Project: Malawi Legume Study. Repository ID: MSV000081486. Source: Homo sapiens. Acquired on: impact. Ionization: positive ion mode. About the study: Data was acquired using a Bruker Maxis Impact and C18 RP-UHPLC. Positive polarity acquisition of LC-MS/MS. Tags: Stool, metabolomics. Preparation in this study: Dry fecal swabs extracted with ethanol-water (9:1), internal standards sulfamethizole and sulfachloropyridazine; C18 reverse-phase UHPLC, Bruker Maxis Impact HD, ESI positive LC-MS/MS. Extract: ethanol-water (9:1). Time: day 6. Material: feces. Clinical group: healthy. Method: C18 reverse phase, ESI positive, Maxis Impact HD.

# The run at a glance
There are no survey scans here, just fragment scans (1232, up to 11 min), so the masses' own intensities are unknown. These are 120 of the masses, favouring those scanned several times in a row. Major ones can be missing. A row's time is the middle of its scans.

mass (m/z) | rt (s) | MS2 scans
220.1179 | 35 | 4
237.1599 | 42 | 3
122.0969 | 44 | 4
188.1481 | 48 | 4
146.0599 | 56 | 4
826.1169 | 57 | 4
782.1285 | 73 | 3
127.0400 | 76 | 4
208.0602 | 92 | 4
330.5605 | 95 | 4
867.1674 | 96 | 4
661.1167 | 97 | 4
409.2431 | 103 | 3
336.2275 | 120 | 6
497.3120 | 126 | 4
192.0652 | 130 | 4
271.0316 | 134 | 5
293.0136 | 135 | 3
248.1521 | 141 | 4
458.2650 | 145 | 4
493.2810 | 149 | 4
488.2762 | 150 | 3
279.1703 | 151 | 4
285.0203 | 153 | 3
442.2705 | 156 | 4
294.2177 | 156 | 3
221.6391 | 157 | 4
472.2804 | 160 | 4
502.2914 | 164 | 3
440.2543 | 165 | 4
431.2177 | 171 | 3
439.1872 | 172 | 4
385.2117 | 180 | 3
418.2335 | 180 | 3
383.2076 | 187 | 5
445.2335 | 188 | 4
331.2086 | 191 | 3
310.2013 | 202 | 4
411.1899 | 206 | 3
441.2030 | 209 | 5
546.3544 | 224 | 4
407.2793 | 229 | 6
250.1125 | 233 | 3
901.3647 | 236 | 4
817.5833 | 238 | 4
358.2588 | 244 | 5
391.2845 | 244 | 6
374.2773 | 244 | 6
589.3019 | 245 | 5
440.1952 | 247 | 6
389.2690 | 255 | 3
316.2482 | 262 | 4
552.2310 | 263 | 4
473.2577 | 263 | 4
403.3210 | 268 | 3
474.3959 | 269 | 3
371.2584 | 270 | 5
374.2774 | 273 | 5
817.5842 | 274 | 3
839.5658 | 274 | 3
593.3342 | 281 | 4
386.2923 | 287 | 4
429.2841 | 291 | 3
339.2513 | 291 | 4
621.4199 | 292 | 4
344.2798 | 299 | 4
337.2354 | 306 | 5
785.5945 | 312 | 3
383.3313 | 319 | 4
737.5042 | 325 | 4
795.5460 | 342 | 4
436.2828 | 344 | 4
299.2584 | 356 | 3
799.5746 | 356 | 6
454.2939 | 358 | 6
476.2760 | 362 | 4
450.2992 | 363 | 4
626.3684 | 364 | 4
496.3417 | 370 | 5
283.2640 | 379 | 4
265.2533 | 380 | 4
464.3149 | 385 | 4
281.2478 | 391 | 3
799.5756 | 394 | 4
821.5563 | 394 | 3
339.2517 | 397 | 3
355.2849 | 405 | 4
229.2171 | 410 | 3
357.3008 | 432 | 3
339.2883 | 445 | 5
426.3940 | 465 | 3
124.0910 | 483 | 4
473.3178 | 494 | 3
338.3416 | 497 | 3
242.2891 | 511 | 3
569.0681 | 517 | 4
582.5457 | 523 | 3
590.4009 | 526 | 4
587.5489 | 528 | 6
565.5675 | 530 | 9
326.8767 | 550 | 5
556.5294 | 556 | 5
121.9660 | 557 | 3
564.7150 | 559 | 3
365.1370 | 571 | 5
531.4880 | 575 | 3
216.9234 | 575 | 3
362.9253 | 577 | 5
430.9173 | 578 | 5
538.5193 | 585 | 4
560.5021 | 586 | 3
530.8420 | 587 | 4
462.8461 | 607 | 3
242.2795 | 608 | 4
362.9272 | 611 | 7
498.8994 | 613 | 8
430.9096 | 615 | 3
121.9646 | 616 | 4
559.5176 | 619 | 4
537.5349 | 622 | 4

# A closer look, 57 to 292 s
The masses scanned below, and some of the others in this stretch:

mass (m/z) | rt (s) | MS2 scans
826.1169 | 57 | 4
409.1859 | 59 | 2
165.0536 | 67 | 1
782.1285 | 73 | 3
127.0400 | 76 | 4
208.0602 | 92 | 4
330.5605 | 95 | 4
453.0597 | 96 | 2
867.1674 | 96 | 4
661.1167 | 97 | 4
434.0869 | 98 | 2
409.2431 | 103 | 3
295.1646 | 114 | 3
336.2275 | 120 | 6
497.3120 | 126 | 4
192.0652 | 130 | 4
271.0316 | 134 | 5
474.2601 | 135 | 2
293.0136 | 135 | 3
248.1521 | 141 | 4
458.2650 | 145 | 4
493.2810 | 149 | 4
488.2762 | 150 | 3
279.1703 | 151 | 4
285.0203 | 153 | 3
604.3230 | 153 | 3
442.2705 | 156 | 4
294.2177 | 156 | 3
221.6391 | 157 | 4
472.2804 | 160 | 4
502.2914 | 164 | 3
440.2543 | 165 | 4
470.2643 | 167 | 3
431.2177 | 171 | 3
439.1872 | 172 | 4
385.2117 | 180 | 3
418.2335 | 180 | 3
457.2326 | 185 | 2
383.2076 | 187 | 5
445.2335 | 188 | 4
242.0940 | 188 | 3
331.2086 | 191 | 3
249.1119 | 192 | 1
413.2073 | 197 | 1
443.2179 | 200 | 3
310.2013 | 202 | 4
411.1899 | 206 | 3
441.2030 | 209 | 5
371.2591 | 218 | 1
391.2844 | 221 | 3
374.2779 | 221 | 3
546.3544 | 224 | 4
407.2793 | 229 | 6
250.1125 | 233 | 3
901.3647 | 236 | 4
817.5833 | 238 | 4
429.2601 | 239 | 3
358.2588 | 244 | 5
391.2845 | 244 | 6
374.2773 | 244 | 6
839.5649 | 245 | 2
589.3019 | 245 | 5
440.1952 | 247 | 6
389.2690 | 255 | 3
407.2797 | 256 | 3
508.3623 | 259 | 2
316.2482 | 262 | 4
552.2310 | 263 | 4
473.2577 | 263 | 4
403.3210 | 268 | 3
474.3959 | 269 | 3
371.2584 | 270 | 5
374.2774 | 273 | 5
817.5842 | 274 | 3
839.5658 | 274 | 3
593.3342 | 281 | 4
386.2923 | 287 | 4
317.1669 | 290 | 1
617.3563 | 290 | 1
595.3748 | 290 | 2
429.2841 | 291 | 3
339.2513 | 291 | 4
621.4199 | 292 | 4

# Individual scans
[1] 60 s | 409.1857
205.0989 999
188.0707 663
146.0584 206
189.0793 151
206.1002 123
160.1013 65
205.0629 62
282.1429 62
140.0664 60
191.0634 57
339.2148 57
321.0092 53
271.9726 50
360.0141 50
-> Best ion formula, uncertain: C22H25N4O4+. This scan alone may not settle the call.

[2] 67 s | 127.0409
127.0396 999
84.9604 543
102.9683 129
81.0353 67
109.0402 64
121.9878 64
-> Reads as inorganic or metal-containing ion. This scan alone may not settle the call. (p = 0.78)

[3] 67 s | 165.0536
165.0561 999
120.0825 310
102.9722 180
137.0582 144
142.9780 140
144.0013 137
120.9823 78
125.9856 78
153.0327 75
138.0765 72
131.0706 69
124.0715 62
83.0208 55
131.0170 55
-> Neutral losses: CO to 137.0582.

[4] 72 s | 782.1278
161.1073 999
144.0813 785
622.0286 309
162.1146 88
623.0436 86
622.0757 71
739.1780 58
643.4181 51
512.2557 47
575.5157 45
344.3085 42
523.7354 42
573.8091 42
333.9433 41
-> Fragments with one fitting formula: 161.1073 C10H13N2+, 144.0813 C10H10N+.

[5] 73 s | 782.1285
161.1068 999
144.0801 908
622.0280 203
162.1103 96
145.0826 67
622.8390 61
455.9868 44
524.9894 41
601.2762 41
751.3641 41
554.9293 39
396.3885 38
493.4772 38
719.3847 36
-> Fragments with one fitting formula: 161.1068 C10H13N2+, 144.0801 C10H10N+.

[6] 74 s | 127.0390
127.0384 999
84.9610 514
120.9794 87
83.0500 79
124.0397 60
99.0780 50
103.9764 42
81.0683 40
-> Best ion formula, uncertain: C6H7O3+. This scan alone may not settle the call.

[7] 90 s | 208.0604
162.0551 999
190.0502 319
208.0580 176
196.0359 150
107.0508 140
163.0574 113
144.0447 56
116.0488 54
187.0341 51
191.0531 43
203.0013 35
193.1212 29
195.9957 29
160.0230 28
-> Likely formula C10H9NO4 ([M+H]+, ion C10H10NO4+). This scan alone may not settle the call. (p = 0.74).
Peaks:
- 190.0502 = C10H8NO3+ (loss of H2O)
- 162.0551 = C9H8NO2+ (loss of CH2O2)
- 144.0447 = C9H6NO+ (loss of CH2O2 + H2O)
- 116.0488 = C8H6N+ (loss of C2H4O4)

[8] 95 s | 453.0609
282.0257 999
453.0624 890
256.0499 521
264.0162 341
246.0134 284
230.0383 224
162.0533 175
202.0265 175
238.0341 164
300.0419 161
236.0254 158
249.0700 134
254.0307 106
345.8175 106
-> Formula candidates: C18H17N2O10S+ 0.46.

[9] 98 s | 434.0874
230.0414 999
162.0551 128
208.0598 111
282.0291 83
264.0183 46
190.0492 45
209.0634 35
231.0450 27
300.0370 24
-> Formula candidates: C15H20N3O10S+ 0.76. The first would be C15H19N3O10S as [M+H]+. Under C15H20N3O10S+: peaks explained: 282.0291 C8H12NO8S+, 264.0183 C8H10NO7S+, 230.0414 C7H8N3O6+, 208.0598 C10H10NO4+, 190.0492 C10H8NO3+, 162.0551 C9H8NO2+.

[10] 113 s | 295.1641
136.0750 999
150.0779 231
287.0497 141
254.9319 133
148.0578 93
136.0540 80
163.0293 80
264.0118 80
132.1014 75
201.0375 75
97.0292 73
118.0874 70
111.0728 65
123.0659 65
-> Likely formula C15H22N2O4 ([M+H]+, ion C15H23N2O4+). (p = 0.87). Class: Carboxylic acids and derivatives. This scan alone may not settle the call.
Peaks:
- 150.0779 = C8H10N2O+•
- 136.0750 = C8H10NO+
- 132.1014 = C6H14NO2+
- 123.0659 = C4H11O4+
- 97.0292 = C5H5O2+

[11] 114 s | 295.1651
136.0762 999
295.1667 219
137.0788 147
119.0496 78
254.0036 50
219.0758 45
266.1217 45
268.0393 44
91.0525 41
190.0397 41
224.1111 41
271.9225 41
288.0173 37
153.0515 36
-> Likely formula C15H22N2O4 ([M+H]+, ion C15H23N2O4+). This scan alone may not settle the call. (p = 0.92).
Peaks:
- 295.1667 = precursor
- 136.0762 = C8H10NO+
- 119.0496 = C8H7O+

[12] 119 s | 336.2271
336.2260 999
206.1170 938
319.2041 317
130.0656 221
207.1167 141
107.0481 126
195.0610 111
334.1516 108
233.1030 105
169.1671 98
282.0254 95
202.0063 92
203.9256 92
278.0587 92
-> Fragments with one fitting formula: 130.0656 C9H8N+.

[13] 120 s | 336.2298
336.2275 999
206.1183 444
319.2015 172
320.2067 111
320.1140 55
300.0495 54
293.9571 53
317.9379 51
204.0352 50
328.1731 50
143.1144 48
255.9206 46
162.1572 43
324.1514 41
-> Likely formula C18H29N3O3 ([M+H]+, ion C18H30N3O3+). This scan alone may not settle the call. (p = 0.77).
Peaks:
- 336.2275 = precursor
- 319.2015 = C18H27N2O3+ (loss of NH3)
- 206.1183 = C12H16NO2+

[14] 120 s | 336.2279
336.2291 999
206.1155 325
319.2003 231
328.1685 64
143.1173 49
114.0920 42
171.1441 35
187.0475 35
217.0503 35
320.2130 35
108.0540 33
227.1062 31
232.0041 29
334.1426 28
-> Best ion formula, uncertain: C18H30N3O3+. This scan alone may not settle the call.

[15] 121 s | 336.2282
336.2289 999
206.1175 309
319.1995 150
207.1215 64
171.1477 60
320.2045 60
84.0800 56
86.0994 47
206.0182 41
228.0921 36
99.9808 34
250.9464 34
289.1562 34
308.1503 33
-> Likely formula C18H29N3O3 ([M+H]+, ion C18H30N3O3+).

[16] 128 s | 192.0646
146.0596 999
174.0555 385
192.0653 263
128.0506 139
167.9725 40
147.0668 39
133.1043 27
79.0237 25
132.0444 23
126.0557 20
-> [M+H]+ of C10H9NO3, probably (2-oxo-2,3-dihydro-1H-indol-3-yl)acetic acid, O=C(O)CC1C(O)=Nc2ccccc21. (p = 0.77). Class: Indoles and derivatives.
Peaks:
- 192.0653 = precursor
- 174.0555 = C10H8NO2+ (loss of H2O)
- 146.0596 = C9H8NO+ (loss of CH2O2)
Candidates for C10H9NO3 [M+H]+, with the chance of each:
- (2-oxo-2,3-dihydro-1H-indol-3-yl)acetic acid, O=C(O)CC1C(O)=Nc2ccccc21: 0.77
- 4-hydroxy-1,2-dihydroquinoline-2-carboxylic acid, O=C(O)C1C=C(O)c2ccccc2N1: 0.03
- other: 0.20

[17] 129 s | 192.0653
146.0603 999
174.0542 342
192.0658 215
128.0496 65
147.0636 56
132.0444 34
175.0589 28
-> [M+H]+ of C10H9NO3, probably (2-oxo-2,3-dihydro-1H-indol-3-yl)acetic acid, O=C(O)CC1C(O)=Nc2ccccc21. (p = 0.78). Class: Indoles and derivatives.
Peaks:
- 192.0658 = precursor
- 174.0542 = C10H8NO2+ (loss of H2O)
- 146.0603 = C9H8NO+ (loss of CH2O2)
- 128.0496 = C9H6N+ (loss of CH2O2 + H2O)
Candidates for C10H9NO3 [M+H]+, with the chance of each:
- (2-oxo-2,3-dihydro-1H-indol-3-yl)acetic acid, O=C(O)CC1C(O)=Nc2ccccc21: 0.78
- 4-hydroxy-1,2-dihydroquinoline-2-carboxylic acid, O=C(O)C1C=C(O)c2ccccc2N1: 0.03
- other: 0.19

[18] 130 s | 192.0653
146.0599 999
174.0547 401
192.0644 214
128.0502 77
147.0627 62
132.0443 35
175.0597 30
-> [M+H]+ of C10H9NO3, probably (2-oxo-2,3-dihydro-1H-indol-3-yl)acetic acid, O=C(O)CC1C(O)=Nc2ccccc21. (p = 0.78). Class: Indoles and derivatives.
Peaks:
- 192.0644 = precursor
- 174.0547 = C10H8NO2+ (loss of H2O)
- 146.0599 = C9H8NO+ (loss of CH2O2)
- 128.0502 = C9H6N+ (loss of CH2O2 + H2O)
Candidates for C10H9NO3 [M+H]+, with the chance of each:
- (2-oxo-2,3-dihydro-1H-indol-3-yl)acetic acid, O=C(O)CC1C(O)=Nc2ccccc21: 0.78
- 4-hydroxy-1,2-dihydroquinoline-2-carboxylic acid, O=C(O)C1C=C(O)c2ccccc2N1: 0.03
- other: 0.19

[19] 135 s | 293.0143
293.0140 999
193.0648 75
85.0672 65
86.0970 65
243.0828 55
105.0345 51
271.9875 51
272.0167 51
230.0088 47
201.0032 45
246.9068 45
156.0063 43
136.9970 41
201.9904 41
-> Best ion formula, uncertain: C9H10N4NaO2S2+. This scan alone may not settle the call.

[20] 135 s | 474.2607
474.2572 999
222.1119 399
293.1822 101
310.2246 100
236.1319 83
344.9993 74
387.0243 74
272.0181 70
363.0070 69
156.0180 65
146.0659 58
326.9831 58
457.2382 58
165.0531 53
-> Best ion formula, uncertain: C25H36N3O6+.

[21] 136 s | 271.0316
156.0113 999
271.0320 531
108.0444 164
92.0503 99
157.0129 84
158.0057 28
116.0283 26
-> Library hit: sulfamethizole; C9H10N4O2S2; [M+H]+; N(c1nnc(C)s1)S(=O)(=O)c1ccc(N)cc1.
Peaks:
- 271.0320 = precursor
- 156.0113 = C6H6NO2S+
- 116.0283 = C3H6N3S+
- 108.0444 = C6H6NO+
- 92.0503 = C6H6N+

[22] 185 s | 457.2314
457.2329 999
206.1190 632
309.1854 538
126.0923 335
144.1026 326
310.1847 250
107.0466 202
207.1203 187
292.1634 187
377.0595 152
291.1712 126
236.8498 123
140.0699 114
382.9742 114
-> Fragments with one fitting formula: 144.1026 C7H14NO2+.

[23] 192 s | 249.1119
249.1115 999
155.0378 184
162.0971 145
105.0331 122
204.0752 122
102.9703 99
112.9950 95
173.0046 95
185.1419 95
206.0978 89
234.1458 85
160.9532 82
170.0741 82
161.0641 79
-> Best ion formula, uncertain: C14H17O4+. This scan alone may not settle the call.

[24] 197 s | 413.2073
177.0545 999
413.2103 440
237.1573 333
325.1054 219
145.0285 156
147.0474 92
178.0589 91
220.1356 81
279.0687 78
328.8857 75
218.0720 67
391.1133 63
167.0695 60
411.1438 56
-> Likely formula C23H28N2O5 ([M+H]+, ion C23H29N2O5+). (p = 0.96). Class: Cinnamic acids and derivatives.
Peaks:
- 413.2103 = precursor
- 177.0545 = C10H9O3+
- 167.0695 = C9H11O3+
- 145.0285 = C9H5O2+
Candidates for C23H28N2O5 [M+H]+, with the chance of each:
- COc1cc(C=CC(=O)NCCCCNC(=O)CCc2ccc(O)cc2)ccc1O (in silico): 0.16
- other: 0.84

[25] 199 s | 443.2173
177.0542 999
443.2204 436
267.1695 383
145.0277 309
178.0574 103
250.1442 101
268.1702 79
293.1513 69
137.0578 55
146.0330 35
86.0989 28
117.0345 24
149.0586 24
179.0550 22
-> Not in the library, but it fragments like Diferuloyl putrescine (COc1cc(C=CC(=O)NCCCCNC(=O)C=Cc2ccc(O)c(OC)c2)ccc1O) offset by +2.0157 = +H2. That gives C24H30N2O6 ([M+H]+). Most simply two more hydrogens (a reduced form), position undetermined. The link is tentative.
Peaks:
- 443.2204 = precursor
- 293.1513 = C15H21N2O4+
- 267.1695 = C14H23N2O3+
- 250.1442 = C14H20NO3+
- 177.0542 = C10H9O3+
- 145.0277 = C9H5O2+
- 117.0345 = C8H5O+

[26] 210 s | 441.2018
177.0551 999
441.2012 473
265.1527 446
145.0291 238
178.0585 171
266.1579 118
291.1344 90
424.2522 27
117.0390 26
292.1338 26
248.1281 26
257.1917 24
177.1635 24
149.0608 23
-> C24H28N2O6, [M+H]+: Diferuloyl putrescine or an isomer (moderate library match). COc1cc(C=CC(=O)NCCCCNC(=O)C=Cc2ccc(O)c(OC)c2)ccc1O. Class: Benzenoids / Phenols.
Peaks:
- 441.2012 = precursor
- 292.1338 = C19H18NO2+
- 291.1344 = C15H19N2O4+
- 248.1281 = C14H18NO3+
- 177.0551 = C10H9O3+
- 149.0608 = C9H9O2+
- 145.0291 = C9H5O2+

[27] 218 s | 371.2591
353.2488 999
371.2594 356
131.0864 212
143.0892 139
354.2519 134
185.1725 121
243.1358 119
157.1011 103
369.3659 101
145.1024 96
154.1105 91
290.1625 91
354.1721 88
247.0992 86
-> Ion formula C24H35O3+; adduct and structure open. (p = 0.97).
Peaks:
- 371.2594 = precursor
- 353.2488 = C24H33O2+ (loss of H2O)
- 157.1011 = C12H13+
- 131.0864 = C10H11+

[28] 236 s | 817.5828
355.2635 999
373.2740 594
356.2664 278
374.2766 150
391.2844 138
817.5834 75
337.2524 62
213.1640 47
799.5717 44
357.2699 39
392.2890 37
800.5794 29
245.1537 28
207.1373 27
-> Ion formula C48H81O10+; adduct and structure open. (p = 1.00). Class: Steroids and steroid derivatives.
Peaks:
- 817.5834 = precursor
- 799.5717 = C48H79O9+ (loss of H2O)
- 391.2844 = C24H39O4+
- 373.2740 = C24H37O3+
- 355.2635 = C24H35O2+
- 337.2524 = C24H33O+
- 213.1640 = C16H21+

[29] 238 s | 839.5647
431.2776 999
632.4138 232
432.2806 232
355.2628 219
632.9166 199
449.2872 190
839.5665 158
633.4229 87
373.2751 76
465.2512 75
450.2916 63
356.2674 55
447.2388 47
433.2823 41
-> Ion formula C48H80NaO10+; adduct and structure open. (p = 1.00). Class: Steroids and steroid derivatives.
Peaks:
- 839.5665 = precursor
- 449.2872 = C24H42NaO6+
- 447.2388 = C25H35O7+
- 373.2751 = C24H37O3+
- 355.2628 = C24H35O2+

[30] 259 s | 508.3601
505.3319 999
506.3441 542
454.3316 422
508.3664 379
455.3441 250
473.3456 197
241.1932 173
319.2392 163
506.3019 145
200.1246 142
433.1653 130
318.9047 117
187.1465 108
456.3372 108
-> No confident match or formula.

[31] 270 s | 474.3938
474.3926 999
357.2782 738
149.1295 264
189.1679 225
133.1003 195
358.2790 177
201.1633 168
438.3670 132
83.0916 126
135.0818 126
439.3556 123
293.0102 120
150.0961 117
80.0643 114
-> Best ion formula, uncertain: C30H52NO3+.

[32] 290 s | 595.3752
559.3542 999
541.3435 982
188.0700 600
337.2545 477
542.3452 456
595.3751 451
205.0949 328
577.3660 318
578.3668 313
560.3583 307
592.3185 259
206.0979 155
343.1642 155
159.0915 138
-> [M+H]+ of C35H50N2O6; best candidate, uncertain: Trp-CA, CC(CCC(=O)NC(Cc1c[nH]c2ccccc12)C(=O)O)C1CCC2C3C(O)CC4CC(O)CCC4(C)C3CC(O)C12C. (p = 0.68). Class: Steroids and steroid derivatives.
Peaks:
- 595.3751 = precursor
- 577.3660 = C35H49N2O5+ (loss of H2O)
- 559.3542 = C35H47N2O4+ (loss of 2 H2O)
- 541.3435 = C35H45N2O3+ (loss of 3 H2O)
- 343.1642 = C19H23N2O4+
- 337.2545 = C24H33O+
- 188.0700 = C11H10NO2+
- 159.0915 = C10H11N2+
Candidates for C35H50N2O6 [M+H]+, with the chance of each:
- Trp-CA, CC(CCC(=O)NC(Cc1c[nH]c2ccccc12)C(=O)O)C1CCC2C3C(O)CC4CC(O)CCC4(C)C3CC(O)C12C: 0.68
- CC(CCC(=O)n1cc(CC(N)C(=O)O)c2ccccc21)C1CCC2C3C(O)CC4CC(O)CCC4(C)C3CC(O)C12C: 0.04
- other: 0.28

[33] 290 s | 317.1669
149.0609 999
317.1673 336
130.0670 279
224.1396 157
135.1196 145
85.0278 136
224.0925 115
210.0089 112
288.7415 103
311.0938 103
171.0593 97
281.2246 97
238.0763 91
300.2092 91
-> Fragments with one fitting formula: 85.0278 C4H5O2+.

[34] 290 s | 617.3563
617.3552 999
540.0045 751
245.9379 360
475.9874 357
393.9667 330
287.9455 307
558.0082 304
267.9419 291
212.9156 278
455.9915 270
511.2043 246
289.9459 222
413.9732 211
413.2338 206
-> Appears at about the same time as scan 32, and together they fit one molecule, C35H50N2O6, as [M+H]+ there and [M+Na]+ here. So this ion is probably C35H50N2NaO6+.

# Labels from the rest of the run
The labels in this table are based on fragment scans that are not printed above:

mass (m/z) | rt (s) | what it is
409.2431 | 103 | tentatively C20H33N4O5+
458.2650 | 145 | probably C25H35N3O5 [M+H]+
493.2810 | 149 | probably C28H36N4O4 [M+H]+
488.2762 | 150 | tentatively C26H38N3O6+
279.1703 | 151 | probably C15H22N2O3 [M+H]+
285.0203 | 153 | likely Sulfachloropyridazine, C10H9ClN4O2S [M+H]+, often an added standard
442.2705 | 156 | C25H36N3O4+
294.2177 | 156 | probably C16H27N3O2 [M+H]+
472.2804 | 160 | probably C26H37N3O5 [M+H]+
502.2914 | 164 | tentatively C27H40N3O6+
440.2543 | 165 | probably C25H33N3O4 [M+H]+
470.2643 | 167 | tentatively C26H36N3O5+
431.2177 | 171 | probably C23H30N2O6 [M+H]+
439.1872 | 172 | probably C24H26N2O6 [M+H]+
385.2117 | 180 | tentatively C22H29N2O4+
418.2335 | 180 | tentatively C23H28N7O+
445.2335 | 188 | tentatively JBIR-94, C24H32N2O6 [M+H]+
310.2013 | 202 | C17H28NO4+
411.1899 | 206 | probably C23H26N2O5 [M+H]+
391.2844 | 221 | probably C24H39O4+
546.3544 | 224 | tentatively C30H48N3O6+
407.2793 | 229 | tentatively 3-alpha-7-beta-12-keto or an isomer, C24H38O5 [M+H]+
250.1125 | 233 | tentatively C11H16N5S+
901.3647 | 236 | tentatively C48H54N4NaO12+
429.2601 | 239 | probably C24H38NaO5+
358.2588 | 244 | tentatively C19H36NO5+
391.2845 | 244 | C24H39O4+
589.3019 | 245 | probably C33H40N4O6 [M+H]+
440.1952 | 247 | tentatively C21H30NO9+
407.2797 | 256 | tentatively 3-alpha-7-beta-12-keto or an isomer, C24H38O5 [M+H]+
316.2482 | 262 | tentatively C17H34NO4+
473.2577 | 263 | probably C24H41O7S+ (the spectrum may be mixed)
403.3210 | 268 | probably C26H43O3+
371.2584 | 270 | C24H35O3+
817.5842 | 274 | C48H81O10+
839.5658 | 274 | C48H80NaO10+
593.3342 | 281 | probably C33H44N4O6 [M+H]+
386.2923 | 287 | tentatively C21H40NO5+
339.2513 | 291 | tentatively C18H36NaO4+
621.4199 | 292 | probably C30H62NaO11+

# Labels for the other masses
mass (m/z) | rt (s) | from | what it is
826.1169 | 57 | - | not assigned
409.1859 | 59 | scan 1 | tentatively C22H25N4O4+
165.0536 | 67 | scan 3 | not assigned
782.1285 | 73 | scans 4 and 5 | not assigned
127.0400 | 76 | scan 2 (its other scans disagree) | probably an inorganic or metal-containing ion
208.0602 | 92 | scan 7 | probably C10H9NO4 [M+H]+
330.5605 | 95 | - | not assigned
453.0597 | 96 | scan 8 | not assigned
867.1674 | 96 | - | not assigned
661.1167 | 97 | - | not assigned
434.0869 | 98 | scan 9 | not assigned
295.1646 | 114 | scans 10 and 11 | probably C15H22N2O4 [M+H]+
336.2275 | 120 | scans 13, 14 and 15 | probably C18H29N3O3 [M+H]+
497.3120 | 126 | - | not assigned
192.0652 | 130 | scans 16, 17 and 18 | likely (2-oxo-2,3-dihydro-1H-indol-3-yl)acetic acid, C10H9NO3 [M+H]+
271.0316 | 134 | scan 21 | putatively sulfamethizole, C9H10N4O2S2 [M+H]+, often an added standard
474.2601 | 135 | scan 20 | tentatively C25H36N3O6+
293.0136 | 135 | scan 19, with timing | probably [M+Na]+ of the molecule that gives 271.0316 (putatively sulfamethizole), often an added standard
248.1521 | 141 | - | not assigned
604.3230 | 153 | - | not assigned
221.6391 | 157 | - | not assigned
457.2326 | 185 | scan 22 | not assigned
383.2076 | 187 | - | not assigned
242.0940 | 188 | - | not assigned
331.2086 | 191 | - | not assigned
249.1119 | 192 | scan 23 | tentatively C14H17O4+
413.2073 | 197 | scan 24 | probably C23H28N2O5 [M+H]+
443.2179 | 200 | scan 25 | probably C24H30N2O6 [M+H]+
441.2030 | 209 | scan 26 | tentatively Diferuloyl putrescine or an isomer, C24H28N2O6 [M+H]+
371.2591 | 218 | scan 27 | C24H35O3+
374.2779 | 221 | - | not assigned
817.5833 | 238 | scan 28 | C48H81O10+
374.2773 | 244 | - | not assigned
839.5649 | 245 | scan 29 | C48H80NaO10+
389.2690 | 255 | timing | probably [M+H-H2O]+ of the molecule that gives 407.2797 (tentatively 3-alpha-7-beta-12-keto or an isomer)
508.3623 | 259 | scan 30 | not assigned
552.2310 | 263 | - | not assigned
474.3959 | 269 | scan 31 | tentatively C30H52NO3+
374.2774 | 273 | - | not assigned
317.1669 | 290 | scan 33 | not assigned
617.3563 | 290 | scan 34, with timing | probably [M+Na]+ of the molecule that gives 595.3748 (tentatively Trp-CA)
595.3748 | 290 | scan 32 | tentatively Trp-CA, C35H50N2O6 [M+H]+
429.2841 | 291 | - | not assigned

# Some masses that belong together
- At 134 s, 2 masses probably come from one molecule, putatively sulfamethizole (C9H10N4O2S2), often an added standard: 271.0316 [M+H]+ and 293.0136 [M+Na]+.
- At 256 s, 2 masses probably come from one molecule, tentatively 3-alpha-7-beta-12-keto or an isomer (C24H38O5): 407.2797 [M+H]+ and 389.2690 [M+H-H2O]+.
- At 290 s, 2 masses probably come from one molecule, tentatively Trp-CA (C35H50N2O6): 595.3748 [M+H]+ and 617.3563 [M+Na]+.